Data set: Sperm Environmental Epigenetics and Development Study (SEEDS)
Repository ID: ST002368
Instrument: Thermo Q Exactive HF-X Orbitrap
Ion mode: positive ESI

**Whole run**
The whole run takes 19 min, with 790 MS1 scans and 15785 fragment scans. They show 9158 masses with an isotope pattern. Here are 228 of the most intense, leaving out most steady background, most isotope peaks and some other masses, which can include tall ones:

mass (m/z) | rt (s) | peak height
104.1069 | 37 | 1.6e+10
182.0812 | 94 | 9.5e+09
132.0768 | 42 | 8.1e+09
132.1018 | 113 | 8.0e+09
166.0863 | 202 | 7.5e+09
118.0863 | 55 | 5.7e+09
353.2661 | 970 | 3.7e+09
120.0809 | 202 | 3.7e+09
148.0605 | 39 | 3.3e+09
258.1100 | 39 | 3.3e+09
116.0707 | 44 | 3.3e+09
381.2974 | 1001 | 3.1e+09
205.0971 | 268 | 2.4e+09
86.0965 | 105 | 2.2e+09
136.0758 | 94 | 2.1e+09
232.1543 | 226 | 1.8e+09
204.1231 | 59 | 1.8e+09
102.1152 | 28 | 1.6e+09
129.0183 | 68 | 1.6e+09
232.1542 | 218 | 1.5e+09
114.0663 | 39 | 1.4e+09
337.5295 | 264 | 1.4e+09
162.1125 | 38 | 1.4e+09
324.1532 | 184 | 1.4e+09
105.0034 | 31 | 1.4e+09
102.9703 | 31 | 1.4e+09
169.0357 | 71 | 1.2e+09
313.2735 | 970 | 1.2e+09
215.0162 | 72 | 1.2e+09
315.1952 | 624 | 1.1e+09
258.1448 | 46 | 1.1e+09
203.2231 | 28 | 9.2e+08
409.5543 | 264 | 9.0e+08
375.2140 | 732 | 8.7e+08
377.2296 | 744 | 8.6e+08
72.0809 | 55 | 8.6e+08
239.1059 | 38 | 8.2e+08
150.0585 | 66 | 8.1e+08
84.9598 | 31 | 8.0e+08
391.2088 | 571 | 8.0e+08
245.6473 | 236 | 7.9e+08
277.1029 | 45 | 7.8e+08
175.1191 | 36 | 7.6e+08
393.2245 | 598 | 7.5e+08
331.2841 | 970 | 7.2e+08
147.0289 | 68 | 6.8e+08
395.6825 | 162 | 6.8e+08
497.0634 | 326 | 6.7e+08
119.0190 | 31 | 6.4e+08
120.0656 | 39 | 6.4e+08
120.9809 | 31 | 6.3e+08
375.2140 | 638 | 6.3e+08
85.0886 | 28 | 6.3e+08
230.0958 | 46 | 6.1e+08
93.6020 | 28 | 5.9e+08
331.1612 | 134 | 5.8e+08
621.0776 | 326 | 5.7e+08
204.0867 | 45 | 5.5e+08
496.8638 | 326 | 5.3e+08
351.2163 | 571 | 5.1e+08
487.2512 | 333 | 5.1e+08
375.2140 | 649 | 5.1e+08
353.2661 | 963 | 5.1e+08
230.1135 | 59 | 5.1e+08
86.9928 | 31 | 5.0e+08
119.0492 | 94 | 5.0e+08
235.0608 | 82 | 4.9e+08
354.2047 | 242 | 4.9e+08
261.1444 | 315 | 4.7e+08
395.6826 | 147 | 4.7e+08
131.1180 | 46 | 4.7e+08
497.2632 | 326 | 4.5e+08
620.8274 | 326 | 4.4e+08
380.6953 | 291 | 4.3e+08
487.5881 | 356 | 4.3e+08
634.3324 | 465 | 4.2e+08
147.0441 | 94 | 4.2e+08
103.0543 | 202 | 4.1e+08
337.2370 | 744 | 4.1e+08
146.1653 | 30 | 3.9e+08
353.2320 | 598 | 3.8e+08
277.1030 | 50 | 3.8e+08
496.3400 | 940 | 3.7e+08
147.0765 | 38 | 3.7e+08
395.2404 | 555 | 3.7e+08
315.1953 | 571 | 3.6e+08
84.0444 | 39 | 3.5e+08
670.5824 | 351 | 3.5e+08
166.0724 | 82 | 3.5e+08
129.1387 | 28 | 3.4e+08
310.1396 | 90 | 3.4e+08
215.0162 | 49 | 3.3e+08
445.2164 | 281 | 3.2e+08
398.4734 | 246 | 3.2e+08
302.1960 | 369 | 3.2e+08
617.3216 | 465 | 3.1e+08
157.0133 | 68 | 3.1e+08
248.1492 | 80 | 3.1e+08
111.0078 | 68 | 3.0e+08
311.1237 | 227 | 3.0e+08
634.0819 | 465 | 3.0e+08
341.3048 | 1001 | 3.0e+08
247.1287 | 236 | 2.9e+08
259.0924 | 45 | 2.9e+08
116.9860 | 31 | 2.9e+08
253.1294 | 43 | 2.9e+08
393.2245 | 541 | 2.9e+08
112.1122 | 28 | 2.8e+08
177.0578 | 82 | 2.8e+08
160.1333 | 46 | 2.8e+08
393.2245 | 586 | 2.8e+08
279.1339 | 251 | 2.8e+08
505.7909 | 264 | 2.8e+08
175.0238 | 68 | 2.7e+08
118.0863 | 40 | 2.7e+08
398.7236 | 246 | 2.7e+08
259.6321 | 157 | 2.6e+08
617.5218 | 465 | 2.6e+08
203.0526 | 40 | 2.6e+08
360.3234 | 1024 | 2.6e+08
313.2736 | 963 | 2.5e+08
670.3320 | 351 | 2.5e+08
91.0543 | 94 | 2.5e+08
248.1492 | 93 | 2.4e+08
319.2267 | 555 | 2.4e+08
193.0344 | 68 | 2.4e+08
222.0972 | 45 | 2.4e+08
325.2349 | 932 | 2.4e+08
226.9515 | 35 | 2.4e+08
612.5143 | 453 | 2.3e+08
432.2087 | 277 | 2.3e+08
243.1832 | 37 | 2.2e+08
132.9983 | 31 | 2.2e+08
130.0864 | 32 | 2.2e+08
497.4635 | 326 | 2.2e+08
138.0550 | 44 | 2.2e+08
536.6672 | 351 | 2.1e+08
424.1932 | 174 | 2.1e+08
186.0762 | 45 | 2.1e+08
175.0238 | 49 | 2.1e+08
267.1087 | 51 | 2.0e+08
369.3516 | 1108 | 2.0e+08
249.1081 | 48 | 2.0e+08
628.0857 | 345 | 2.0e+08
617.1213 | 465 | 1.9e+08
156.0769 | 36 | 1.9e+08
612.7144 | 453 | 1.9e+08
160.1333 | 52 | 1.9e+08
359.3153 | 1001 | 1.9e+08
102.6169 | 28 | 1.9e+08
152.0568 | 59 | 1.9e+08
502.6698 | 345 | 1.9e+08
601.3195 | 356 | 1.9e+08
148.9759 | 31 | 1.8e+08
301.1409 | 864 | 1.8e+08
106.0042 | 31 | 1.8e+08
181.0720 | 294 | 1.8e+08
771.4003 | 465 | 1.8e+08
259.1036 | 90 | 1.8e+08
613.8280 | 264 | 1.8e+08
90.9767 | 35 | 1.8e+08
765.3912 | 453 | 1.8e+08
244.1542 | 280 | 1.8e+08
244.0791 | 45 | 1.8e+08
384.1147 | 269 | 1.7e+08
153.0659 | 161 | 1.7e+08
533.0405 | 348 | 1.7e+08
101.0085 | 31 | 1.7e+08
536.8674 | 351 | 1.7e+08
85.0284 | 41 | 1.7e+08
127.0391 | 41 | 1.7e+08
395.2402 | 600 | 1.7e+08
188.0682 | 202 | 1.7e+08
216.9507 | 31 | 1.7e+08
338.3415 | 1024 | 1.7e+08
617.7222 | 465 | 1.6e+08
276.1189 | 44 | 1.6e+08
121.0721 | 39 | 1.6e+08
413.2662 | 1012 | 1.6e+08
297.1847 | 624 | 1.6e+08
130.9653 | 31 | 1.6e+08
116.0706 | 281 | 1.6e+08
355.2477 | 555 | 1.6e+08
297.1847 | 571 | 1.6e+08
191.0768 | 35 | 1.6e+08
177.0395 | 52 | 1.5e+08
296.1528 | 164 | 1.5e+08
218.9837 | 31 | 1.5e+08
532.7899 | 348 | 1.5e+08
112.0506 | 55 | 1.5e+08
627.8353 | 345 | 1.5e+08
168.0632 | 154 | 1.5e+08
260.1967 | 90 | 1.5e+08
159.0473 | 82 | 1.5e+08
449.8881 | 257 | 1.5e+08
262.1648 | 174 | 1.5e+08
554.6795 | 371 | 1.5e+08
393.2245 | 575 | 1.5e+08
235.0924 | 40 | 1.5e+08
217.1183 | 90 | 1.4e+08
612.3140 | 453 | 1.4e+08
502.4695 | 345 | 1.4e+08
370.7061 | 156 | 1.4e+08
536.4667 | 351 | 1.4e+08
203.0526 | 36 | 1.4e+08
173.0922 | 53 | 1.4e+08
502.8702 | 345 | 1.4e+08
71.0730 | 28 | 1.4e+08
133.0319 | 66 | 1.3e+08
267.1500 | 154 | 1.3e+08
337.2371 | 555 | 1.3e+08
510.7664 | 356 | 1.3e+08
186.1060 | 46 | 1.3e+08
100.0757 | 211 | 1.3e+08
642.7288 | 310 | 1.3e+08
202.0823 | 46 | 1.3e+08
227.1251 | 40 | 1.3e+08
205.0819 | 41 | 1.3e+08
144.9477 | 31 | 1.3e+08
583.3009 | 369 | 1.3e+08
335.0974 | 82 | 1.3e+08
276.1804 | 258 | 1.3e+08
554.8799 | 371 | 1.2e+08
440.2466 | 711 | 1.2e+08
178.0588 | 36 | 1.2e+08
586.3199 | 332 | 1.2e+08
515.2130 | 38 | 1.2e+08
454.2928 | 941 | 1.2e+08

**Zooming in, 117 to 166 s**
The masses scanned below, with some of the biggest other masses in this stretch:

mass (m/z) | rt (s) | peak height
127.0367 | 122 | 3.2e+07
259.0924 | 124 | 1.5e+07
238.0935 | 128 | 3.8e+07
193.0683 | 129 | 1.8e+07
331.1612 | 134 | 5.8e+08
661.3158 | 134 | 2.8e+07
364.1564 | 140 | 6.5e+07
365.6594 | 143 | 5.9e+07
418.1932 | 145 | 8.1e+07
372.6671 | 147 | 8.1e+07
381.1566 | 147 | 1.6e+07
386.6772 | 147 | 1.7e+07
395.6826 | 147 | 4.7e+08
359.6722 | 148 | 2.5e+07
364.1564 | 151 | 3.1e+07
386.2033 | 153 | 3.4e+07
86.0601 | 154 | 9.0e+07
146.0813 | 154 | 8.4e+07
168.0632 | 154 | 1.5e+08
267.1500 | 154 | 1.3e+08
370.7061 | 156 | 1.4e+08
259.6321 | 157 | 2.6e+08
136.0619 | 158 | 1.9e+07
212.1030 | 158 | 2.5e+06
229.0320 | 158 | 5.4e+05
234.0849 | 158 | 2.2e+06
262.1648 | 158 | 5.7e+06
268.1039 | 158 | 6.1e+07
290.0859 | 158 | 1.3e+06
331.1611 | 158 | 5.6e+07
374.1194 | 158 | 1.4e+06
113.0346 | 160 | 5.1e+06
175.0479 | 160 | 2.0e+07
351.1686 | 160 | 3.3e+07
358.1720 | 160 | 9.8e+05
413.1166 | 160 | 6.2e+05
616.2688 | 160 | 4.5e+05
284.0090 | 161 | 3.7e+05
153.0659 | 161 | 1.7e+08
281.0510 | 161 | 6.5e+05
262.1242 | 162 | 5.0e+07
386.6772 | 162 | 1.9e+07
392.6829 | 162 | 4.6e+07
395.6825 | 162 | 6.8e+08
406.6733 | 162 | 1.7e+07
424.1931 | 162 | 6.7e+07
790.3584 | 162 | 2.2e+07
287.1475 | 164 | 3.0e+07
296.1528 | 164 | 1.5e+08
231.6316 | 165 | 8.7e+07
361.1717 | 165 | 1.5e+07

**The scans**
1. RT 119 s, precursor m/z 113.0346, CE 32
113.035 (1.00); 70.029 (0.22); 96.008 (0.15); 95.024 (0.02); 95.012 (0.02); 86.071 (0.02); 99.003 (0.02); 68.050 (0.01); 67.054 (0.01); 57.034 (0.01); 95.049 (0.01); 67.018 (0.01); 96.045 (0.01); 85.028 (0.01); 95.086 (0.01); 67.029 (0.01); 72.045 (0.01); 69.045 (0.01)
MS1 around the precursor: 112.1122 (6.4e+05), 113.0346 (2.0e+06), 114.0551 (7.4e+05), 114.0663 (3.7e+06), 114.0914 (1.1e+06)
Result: Tentatively Uracil, O=c1cc[nH]c(=O)[nH]1 (C4H4N2O2, [M+H]+). A better scan would help confirm this. Confidence 0.62.
Peak assignments: 57.034 C3H5O+ loss of CN2O; 70.029 C3H4NO+ loss of HNCO; 95.024 C4H3N2O+ loss of H2O; 96.008 C4H2NO2+ loss of NH3; 113.035 C4H5N2O2+ (precursor)
Candidates for C4H4N2O2 [M+H]+, with the chance of each: Uracil, O=c1cc[nH]c(=O)[nH]1 (62%); none of these (38%)

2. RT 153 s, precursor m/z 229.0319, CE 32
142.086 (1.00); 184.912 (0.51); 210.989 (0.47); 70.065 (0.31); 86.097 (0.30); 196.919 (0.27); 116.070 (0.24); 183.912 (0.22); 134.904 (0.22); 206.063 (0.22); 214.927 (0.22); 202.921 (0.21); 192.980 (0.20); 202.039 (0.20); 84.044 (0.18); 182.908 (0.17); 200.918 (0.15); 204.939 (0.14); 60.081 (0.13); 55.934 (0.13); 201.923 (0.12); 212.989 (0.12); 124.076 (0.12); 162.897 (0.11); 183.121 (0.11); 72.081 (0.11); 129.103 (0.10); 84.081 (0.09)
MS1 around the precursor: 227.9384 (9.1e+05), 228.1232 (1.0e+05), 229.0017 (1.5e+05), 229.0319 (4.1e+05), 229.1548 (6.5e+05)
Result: No confident formula. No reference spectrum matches. The spectrum may be mixed.

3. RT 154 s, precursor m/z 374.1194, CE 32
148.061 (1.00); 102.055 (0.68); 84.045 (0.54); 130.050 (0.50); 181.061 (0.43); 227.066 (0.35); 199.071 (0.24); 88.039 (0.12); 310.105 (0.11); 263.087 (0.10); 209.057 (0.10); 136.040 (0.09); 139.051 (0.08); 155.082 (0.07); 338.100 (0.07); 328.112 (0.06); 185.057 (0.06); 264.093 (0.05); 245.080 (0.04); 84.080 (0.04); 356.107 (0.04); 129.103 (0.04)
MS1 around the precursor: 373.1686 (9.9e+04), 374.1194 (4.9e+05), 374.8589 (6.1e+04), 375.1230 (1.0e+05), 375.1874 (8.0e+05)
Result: Likely formula C14H19N3O9 ([M+H]+, ion C14H20N3O9+). Confidence 0.90.
Peak assignments: 84.045 C4H6NO+; 88.039 C3H6NO2+; 102.055 C4H8NO2+; 130.050 C5H8NO3+; 136.040 C7H6NO2+; 139.051 C6H7N2O2+; 148.061 C5H10NO4+; 155.082 C7H11N2O2+; 181.061 C8H9N2O3+; 199.071 C8H11N2O4+; 209.057 C9H9N2O4+; 227.066 C9H11N2O5+; 263.087 C9H15N2O7+
Candidates, with the chance of each: O=C(O)CCC(NC(=O)C(CC(=O)O)NC(=O)C1CCC(=O)N1)C(=O)O as [M+H]+ (in silico) (13%); Glu-Asp-Glu, NC(CCC(=O)O)C(=O)NC(CC(=O)O)C(=O)NC(CCC(=O)O)C(=O)O as [M+H-H2O]+ (7%); none of these (80%)

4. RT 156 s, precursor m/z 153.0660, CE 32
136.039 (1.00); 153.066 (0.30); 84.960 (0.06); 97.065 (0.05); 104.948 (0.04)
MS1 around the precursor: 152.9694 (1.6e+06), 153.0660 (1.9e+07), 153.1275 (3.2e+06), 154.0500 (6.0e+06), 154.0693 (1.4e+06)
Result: Ion formula C7H9N2O2+; adduct and structure open. Possibly formed in the source. Confidence 1.00.
Peak assignments: 97.065 C6H9O+ loss of CN2O; 136.039 C7H6NO2+ loss of NH3; 153.066 C7H9N2O2+ (precursor)

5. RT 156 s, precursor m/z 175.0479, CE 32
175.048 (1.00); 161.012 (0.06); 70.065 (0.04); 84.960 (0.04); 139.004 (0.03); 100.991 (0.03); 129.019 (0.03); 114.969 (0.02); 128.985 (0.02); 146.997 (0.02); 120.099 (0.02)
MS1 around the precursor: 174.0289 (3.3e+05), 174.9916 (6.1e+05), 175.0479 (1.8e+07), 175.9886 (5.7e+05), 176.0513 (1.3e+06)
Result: Ion formula C7H8N2NaO2+; adduct and structure open. Another ion of the same compound would help confirm this.

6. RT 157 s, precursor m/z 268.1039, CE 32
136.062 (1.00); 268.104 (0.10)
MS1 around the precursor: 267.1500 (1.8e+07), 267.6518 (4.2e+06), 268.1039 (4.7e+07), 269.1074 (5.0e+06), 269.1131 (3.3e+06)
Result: Ion formula C10H14N5O4+; adduct and structure open. A better scan would help confirm this. Confidence 0.92.
Peak assignments: 136.062 C5H6N5+; 268.104 C10H14N5O4+ (precursor)
Candidates for C10H13N5O4 [M+H]+, with the chance of each: 2-(hydroxymethyl)-5-(2-imino-1H-purin-9-yl)oxolane-3,4-diol, N=c1nc2c(c[nH]1)ncn2C1OC(CO)C(O)C1O (11%); Adenosine, Nc1ncnc2c1ncn2C1OC(CO)C(O)C1O (5%); 2-(6-aminopurin-9-yl)-5-methoxyoxolane-3,4-diol, COC1OC(n2cnc3c(N)ncnc32)C(O)C1O (4%); none of these (80%)

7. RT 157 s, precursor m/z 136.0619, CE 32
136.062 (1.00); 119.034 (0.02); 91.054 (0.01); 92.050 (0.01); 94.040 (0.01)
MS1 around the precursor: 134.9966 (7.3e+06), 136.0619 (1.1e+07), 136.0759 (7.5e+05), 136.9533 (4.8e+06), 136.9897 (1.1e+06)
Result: Comes out with scan 6, which has this ion among its fragments, so it may be a piece formed before the scan. Without that clue: Ion formula C5H6N5+; adduct and structure open.

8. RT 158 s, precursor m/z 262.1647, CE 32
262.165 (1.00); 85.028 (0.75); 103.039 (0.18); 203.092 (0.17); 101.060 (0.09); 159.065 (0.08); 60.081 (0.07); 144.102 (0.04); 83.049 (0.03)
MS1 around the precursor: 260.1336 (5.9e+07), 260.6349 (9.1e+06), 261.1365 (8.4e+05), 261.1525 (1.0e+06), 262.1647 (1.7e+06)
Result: Lipid: CAR 5:0;O (C12H23NO5, [M+H]+).
Peak assignments: 60.081 C3H10N+; 85.028 C4H5O2+; 101.060 C5H9O2+; 103.039 C4H7O3+; 144.102 C7H14NO2+; 159.065 C7H11O4+; 203.092 C9H15O5+ loss of C3H9N; 262.165 C12H24NO5+ (precursor)

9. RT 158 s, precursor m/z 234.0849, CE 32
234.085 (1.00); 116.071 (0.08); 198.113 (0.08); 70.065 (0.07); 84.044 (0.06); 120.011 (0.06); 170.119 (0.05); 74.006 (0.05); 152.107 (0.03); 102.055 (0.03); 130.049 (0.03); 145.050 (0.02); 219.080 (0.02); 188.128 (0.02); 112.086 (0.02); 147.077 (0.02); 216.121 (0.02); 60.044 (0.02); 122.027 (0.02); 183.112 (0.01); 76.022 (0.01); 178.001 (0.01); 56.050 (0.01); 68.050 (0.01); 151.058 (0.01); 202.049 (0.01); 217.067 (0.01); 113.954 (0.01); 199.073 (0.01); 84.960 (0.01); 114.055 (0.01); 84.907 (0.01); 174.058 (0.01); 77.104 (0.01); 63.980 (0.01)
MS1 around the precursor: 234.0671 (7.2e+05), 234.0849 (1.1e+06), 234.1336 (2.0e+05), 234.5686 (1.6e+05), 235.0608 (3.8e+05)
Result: Ion formula C9H13N3NaO3+; adduct and structure open. Another ion of the same compound would help confirm this. The spectrum may be mixed.

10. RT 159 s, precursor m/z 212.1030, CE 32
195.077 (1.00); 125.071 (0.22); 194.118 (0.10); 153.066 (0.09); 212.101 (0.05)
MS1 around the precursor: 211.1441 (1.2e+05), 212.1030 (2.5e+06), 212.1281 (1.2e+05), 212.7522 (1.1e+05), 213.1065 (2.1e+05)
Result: Ion formula C9H14N3O3+; adduct and structure open. Confidence 1.00. Class: Carboxylic acids and derivatives.
Peak assignments: 125.071 C6H9N2O+ loss of C3H5NO2; 153.066 C7H9N2O2+ loss of C2H5NO; 195.077 C9H11N2O3+ loss of NH3

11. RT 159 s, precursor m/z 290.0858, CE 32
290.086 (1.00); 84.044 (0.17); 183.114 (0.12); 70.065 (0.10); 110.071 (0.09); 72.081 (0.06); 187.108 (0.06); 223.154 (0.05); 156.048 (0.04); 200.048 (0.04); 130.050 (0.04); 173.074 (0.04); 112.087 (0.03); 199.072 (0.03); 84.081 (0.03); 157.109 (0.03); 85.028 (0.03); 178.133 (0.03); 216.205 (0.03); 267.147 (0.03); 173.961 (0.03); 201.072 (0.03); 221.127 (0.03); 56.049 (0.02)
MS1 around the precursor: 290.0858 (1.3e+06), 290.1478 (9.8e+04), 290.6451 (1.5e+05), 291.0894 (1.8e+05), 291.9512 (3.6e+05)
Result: [M+Na]+ of C10H13N5O4; probably Adenosine, Nc1ncnc2c1ncn2C1OC(CO)C(O)C1O or a near isomer. Another ion of the same compound would help confirm this. Confidence 0.76.
Peak assignments: 56.049 C3H6N+; 70.065 C4H8N+; 72.081 C4H10N+; 84.044 C4H6NO+; 84.081 C5H10N+; 85.028 C4H5O2+; 110.071 C5H8N3+; 112.087 C5H10N3+; 130.050 C5H8NO3+; 199.072 C8H11N2O4+ loss of C2H2N3Na; 290.086 C10H13N5NaO4+ (precursor)

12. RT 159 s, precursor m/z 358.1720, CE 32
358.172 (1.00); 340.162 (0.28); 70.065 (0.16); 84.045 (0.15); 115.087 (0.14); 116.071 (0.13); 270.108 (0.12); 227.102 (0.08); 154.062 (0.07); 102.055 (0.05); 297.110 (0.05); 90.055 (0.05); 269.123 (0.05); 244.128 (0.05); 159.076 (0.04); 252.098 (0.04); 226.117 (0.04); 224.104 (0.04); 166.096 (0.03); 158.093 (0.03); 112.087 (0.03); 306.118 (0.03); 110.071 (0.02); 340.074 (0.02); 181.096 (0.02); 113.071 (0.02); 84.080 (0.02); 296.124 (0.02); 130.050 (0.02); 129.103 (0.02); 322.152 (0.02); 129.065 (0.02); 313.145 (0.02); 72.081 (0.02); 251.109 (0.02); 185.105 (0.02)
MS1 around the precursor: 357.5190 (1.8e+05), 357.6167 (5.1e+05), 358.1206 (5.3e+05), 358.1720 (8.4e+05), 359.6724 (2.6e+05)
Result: Tentative composition C14H24N5O6+. Confidence 0.83. The spectrum may be mixed.
Peak assignments: 70.065 C4H8N+; 72.081 C4H10N+; 84.045 C4H6NO+; 84.080 C5H10N+; 90.055 C3H8NO2+; 102.055 C4H8NO2+; 110.071 C5H8N3+; 112.087 C5H10N3+; 113.071 C5H9N2O+; 115.087 C5H11N2O+; 116.071 C5H10NO2+; 130.050 C5H8NO3+; 154.062 C6H8N3O2+; 158.093 C6H12N3O2+; 159.076 C6H11N2O3+; 227.102 C8H13N5O3+•; 244.128 C10H18N3O4+; 252.098 C11H14N3O4+; 270.108 C11H16N3O5+ loss of C3H8N2O; 296.124 C13H18N3O5+ loss of CH6N2O; 322.152 C14H20N5O4+ loss of 2 H2O; 340.162 C14H22N5O5+ loss of H2O; 358.172 C14H24N5O6+ (precursor)

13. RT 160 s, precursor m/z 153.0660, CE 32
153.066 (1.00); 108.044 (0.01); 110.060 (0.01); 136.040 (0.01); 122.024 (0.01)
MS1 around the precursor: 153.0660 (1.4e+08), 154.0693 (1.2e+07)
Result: Ion formula C7H9N2O2+; adduct and structure open. Confidence 1.00. Class: Pyridines and derivatives. Possibly formed in the source.
Peak assignments: 108.044 C6H6NO+ loss of CH3NO; 110.060 C6H8NO+ loss of HNCO; 122.024 C6H4NO2+ loss of CH5N; 136.040 C7H6NO2+ loss of NH3; 153.066 C7H9N2O2+ (precursor)

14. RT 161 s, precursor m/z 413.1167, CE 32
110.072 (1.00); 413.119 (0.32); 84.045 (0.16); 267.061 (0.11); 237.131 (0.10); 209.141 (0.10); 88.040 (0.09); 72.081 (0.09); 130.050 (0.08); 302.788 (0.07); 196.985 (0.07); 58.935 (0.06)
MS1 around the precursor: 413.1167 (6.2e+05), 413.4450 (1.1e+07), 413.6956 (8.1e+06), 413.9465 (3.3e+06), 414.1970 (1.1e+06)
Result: By mass alone: 130.050 C5H8NO3+, 110.072 C5H8N3+, 88.040 C3H6NO2+, 84.045 C4H6NO+, 72.081 C4H10N+. Often a marker: 110.072 (histidine immonium), 84.045 (glutamate or glutamine fragment); isomers are possible. No confident formula. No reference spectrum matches. The spectrum may be mixed.

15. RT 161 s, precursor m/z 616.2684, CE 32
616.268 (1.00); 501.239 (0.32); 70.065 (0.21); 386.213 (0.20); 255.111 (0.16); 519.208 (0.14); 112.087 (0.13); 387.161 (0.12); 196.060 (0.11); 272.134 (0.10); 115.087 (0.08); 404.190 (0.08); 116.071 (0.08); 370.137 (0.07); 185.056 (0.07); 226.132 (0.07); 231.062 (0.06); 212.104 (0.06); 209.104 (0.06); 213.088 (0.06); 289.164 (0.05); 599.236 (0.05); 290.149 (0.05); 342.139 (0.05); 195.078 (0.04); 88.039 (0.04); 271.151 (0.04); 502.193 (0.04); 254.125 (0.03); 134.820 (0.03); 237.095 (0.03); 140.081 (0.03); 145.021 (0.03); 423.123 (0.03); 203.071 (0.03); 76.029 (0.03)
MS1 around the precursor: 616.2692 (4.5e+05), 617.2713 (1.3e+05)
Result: By mass alone: 116.071 C5H10NO2+, 115.087 C5H11N2O+, 112.087 C5H10N3+, 88.039 C3H6NO2+, 70.065 C4H8N+. Often a marker: 70.065 (proline immonium); isomers are possible. No confident formula. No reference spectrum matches.

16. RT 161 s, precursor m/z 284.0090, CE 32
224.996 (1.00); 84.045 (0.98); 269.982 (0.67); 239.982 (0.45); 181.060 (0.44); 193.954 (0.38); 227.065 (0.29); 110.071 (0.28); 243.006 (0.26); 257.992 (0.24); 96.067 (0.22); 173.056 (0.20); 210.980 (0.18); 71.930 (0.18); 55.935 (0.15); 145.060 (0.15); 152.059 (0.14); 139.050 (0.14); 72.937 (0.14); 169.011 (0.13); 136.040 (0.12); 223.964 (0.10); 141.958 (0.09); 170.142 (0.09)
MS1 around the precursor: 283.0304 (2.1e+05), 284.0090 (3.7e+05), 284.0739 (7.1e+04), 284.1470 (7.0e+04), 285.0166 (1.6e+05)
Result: Likely iron adduct ion: FeC9H12N2O5+. Confidence 0.70.

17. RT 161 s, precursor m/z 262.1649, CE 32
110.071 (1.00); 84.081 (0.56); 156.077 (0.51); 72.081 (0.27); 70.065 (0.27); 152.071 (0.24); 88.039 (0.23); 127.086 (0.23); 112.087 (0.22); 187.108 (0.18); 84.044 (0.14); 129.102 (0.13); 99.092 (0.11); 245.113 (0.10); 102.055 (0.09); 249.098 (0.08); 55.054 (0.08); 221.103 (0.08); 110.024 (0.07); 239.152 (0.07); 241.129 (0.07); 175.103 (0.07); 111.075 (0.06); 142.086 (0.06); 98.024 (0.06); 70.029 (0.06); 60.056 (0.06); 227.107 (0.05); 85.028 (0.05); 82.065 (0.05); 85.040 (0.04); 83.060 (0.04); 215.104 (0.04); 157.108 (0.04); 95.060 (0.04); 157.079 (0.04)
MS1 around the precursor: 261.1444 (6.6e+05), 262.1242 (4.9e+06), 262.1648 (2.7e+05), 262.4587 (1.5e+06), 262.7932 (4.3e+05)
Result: Ion formula C12H24NO5+; adduct and structure open. A better scan would help confirm this. The spectrum may be mixed.

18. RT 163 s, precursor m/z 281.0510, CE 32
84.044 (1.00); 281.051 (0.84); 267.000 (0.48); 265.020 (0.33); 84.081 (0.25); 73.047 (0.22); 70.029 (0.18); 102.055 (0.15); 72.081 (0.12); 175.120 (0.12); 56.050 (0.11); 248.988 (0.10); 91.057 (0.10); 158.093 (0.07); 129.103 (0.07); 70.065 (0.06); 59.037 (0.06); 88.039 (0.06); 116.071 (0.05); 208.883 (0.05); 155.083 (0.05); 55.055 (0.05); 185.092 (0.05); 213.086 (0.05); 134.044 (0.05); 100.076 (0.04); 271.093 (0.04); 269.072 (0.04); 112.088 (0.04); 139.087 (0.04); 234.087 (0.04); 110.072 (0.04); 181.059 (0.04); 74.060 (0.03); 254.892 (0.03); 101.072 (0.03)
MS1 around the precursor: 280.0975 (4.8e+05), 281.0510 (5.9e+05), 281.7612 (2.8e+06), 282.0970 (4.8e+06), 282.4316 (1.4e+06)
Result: Reads as siloxane background ion. A better scan would help confirm this. Confidence 0.93. The spectrum may be mixed.

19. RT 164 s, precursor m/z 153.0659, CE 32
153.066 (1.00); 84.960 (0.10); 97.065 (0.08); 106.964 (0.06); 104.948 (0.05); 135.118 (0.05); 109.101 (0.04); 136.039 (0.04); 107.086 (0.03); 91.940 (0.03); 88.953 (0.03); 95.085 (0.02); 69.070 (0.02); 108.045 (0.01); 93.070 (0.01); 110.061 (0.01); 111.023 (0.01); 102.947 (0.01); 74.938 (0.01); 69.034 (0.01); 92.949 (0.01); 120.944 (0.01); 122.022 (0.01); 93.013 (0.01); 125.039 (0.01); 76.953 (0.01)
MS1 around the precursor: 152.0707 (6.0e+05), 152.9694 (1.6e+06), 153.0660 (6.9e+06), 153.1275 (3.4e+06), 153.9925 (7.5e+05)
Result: Ion formula C7H9N2O2+; adduct and structure open.

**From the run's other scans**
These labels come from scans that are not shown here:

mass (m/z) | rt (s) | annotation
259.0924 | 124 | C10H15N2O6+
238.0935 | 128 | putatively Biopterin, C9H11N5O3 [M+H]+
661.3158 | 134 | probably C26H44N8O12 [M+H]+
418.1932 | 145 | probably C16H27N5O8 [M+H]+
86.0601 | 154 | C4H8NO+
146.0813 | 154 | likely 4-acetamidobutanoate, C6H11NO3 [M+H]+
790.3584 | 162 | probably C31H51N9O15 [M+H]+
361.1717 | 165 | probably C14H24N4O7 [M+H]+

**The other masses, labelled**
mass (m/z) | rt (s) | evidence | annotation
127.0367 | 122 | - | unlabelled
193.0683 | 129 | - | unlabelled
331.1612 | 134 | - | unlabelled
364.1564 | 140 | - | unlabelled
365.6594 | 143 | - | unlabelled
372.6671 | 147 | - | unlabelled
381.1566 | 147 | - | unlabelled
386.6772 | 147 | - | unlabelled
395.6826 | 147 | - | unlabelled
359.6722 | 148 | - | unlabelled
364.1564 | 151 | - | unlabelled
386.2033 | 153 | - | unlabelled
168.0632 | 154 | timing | probably [M+Na]+ of the molecule that gives 146.0813 (likely 4-acetamidobutanoate)
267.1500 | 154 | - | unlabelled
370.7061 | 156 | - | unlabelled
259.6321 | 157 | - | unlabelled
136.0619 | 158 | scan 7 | probably C5H6N5+
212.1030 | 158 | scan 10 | C9H14N3O3+
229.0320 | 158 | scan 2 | unlabelled
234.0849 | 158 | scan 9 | probably C9H13N3NaO3+ (the spectrum may be mixed)
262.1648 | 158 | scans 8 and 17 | CAR 5:0;O, C12H23NO5 [M+H]+
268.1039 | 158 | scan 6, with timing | probably [M+H]+ of the molecule that gives 290.0859 (likely Adenosine or an isomer)
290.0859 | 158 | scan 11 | likely Adenosine or an isomer, C10H13N5O4 [M+Na]+
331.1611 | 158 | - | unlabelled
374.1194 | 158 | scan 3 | probably C14H19N3O9 [M+H]+
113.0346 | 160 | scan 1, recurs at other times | tentatively Uracil, C4H4N2O2 [M+H]+ (perhaps background, or a peak's tail)
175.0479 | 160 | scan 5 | probably C7H8N2NaO2+
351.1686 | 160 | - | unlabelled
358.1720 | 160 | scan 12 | tentatively C14H24N5O6+ (the spectrum may be mixed)
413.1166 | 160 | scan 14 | unlabelled
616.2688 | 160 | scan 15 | unlabelled
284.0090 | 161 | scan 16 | probably an iron adduct ion
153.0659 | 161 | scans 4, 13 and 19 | C7H9N2O2+
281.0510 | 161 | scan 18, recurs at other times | probably a siloxane background ion (perhaps background, or a peak's tail)
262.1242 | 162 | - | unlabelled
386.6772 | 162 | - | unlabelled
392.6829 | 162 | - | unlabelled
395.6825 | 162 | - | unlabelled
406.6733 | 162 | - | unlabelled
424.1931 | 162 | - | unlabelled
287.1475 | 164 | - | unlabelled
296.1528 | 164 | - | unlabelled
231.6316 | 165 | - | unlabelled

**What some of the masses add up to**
- At 154 s, 2 masses probably come from one molecule, likely 4-acetamidobutanoate (C6H11NO3): 146.0813 [M+H]+ and 168.0632 [M+Na]+.
- At 158 s, 2 masses probably come from one molecule, likely Adenosine or an isomer (C10H13N5O4): 290.0859 [M+Na]+ and 268.1039 [M+H]+.